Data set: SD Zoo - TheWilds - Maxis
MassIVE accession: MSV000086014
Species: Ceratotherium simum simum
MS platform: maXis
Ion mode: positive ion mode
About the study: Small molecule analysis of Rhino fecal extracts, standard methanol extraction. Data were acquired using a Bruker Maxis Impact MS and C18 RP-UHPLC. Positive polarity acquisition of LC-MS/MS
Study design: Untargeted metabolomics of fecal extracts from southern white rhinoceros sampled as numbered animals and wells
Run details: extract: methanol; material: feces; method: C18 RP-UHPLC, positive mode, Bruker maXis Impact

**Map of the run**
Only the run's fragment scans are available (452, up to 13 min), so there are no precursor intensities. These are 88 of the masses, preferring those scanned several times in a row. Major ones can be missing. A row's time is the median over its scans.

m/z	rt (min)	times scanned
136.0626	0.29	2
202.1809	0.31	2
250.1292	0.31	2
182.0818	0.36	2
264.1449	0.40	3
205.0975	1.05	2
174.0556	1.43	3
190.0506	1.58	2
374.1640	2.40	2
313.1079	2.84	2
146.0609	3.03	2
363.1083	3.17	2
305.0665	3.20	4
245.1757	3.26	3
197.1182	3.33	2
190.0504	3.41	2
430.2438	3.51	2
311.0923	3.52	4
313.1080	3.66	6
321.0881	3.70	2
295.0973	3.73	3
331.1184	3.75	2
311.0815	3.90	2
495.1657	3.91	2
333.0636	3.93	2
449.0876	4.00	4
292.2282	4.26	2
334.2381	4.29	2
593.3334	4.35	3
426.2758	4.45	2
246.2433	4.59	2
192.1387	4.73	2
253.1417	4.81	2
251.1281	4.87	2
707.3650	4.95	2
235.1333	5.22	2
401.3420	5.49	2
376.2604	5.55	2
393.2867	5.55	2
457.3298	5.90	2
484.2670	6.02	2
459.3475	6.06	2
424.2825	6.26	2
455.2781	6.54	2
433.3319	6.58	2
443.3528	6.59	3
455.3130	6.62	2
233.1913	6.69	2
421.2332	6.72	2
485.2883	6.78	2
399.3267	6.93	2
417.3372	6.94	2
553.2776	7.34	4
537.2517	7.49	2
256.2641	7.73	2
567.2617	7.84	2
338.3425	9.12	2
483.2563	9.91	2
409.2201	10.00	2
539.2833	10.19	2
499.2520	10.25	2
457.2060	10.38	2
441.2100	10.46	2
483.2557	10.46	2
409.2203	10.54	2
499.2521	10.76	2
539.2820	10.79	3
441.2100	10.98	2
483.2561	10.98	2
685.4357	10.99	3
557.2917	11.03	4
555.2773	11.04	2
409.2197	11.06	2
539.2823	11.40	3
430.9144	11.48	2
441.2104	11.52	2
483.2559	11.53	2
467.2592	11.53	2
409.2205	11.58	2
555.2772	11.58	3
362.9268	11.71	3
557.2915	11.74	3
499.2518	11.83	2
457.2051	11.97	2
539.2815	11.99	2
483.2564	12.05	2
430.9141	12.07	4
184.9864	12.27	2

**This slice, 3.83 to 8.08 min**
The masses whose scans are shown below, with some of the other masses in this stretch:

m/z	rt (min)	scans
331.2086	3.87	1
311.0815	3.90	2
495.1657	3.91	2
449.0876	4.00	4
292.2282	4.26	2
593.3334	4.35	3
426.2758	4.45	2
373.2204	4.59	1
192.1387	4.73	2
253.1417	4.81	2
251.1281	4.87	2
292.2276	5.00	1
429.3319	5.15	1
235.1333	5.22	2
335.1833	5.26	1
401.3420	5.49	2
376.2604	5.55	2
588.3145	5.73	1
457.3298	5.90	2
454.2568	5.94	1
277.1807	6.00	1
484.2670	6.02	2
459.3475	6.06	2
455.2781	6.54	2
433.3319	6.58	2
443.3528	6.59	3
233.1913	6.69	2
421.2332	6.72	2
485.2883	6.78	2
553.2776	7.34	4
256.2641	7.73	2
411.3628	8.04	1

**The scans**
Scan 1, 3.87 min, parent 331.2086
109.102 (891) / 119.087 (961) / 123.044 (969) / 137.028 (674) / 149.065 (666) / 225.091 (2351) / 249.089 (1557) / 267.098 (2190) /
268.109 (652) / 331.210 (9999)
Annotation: Low-mass fragments fit 119.087 C9H11+, 109.102 C8H13+. No confident formula. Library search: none.

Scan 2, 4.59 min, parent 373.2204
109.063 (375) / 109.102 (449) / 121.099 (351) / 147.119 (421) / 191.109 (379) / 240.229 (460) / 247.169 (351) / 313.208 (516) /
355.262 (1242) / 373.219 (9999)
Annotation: Low-mass fragments fit 109.102 C8H13+. No confident formula. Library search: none.

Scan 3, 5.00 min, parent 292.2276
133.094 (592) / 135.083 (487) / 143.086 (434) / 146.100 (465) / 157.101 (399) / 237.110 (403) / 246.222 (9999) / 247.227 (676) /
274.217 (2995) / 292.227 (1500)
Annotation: C18H30NO2+; most likely C18H29NO2 as [M+H]+. No structure assigned. A better scan would help confirm this. (p = 0.85).
Assigned peaks: 143.086 C11H11+; 246.222 C17H28N+ (CH2O2 lost); 274.217 C18H28NO+ (H2O lost); 292.227 C18H30NO2+ (precursor)

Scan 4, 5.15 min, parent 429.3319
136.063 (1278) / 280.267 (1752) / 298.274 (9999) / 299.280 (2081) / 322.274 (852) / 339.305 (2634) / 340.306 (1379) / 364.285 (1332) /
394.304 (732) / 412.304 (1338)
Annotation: Candidate ion formulas, none certain: C23H45N2O5+ 0.87. Under C23H45N2O5+: fragments: 364.285 C22H38NO3+, 339.305 C20H39N2O2+, 322.274 C20H36NO2+, 298.274 C18H36NO2+, 280.267 C18H34NO+. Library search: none.

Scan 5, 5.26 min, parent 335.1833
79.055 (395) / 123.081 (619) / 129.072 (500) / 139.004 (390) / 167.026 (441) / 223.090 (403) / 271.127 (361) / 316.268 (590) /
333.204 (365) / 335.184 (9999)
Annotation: Tentative composition C17H28NaO5+. A better scan would help confirm this.

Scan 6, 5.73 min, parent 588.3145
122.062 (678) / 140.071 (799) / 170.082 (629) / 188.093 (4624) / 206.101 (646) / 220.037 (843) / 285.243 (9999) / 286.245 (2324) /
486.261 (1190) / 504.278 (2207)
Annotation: Tentative composition C25H51NO12P+. (p = 0.70).
Assigned peaks: 122.062 C7H8NO+; 140.071 C7H10NO2+; 170.082 C8H12NO3+; 188.093 C8H14NO4+; 220.037 C7H11NO5P+; 285.243 C17H33O3+; 504.278 C24H43NO8P+

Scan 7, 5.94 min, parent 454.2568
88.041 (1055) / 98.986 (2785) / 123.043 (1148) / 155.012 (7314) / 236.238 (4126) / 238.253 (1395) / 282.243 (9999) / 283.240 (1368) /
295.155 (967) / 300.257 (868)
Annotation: A weak lead: LPS O-14:1, C20H40NO8P, [M+H]+. (p = 0.66).
Assigned peaks: 98.986 H4O4P+; 155.012 C3H8O5P+; 236.238 C16H30N+; 238.253 C16H32N+; 282.243 C17H32NO2+; 300.257 C17H34NO3+

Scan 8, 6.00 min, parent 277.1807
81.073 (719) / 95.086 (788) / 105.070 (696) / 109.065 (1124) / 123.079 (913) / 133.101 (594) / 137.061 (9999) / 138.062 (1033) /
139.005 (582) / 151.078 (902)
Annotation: Tentative composition C17H25O3+. Another ion of the same compound would help confirm this. (p = 0.85).
Assigned peaks: 95.086 C7H11+; 105.070 C8H9+; 109.065 C7H9O+; 137.061 C8H9O2+

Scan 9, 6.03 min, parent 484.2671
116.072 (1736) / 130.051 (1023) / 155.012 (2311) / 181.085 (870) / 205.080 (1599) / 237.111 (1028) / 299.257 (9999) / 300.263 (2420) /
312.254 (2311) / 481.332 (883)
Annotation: Tentative composition C21H43NO9P+. A better scan would help confirm this.

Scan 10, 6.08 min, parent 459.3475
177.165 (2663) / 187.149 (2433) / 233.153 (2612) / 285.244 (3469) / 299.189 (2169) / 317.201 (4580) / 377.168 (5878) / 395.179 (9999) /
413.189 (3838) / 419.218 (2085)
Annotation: C29H47O4+; most likely C29H46O4 as [M+H]+. No structure assigned. Much of the strong signal is not assigned to this ion.

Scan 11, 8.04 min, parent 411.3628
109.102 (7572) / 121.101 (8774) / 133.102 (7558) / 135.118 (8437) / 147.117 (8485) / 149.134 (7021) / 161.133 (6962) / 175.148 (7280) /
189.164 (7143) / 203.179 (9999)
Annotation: C29H47O+; most likely C29H46O as [M+H]+. No structure assigned. (p = 0.82).
Assigned peaks: 109.102 C8H13+; 121.101 C9H13+; 133.102 C10H13+; 135.118 C10H15+; 147.117 C11H15+; 149.134 C11H17+; 161.133 C12H17+; 175.148 C13H19+; 189.164 C14H21+
Ranked candidates for C29H46O [M+H]+: CC1(C)CCC2CCC3(C)C(=CCC4C5(C)CCC(=O)C(C)(C)C5CCC43C)C2C1: 0.29; CC1CCC2(C)CCC3(C)C(=CCC4C5(C)CCC(=O)C(C)C5CCC43C)C2C1C: 0.03; other: 0.68

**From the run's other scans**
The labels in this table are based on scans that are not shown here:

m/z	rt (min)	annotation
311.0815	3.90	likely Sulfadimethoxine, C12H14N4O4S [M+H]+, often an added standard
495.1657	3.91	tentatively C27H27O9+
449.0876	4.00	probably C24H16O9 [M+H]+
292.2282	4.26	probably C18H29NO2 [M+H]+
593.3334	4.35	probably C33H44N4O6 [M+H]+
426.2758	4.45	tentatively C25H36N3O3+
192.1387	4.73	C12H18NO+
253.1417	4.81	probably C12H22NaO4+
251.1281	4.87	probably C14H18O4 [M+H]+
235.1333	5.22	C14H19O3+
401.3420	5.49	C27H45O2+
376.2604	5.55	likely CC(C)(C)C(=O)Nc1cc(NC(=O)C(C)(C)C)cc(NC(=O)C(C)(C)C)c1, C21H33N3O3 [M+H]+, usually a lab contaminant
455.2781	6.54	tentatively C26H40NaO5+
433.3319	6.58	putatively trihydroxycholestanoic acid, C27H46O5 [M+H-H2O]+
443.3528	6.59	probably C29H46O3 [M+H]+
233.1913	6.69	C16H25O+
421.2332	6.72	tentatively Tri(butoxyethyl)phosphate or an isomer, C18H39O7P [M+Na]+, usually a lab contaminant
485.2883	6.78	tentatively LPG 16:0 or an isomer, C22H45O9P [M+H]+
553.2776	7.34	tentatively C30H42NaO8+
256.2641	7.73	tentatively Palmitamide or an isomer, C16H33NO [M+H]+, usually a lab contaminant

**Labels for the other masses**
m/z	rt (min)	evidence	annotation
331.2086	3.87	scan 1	unlabelled
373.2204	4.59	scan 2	unlabelled
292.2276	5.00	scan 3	probably C18H29NO2 [M+H]+
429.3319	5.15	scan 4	unlabelled
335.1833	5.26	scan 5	tentatively C17H28NaO5+
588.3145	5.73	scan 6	tentatively C25H51NO12P+
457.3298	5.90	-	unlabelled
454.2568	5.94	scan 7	tentatively LPS O-14:1, C20H40NO8P [M+H]+
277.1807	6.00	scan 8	tentatively C17H25O3+
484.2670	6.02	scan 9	tentatively C21H43NO9P+
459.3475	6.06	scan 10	probably C29H46O4 [M+H]+ (the spectrum may be mixed)
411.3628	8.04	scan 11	probably C29H46O [M+H]+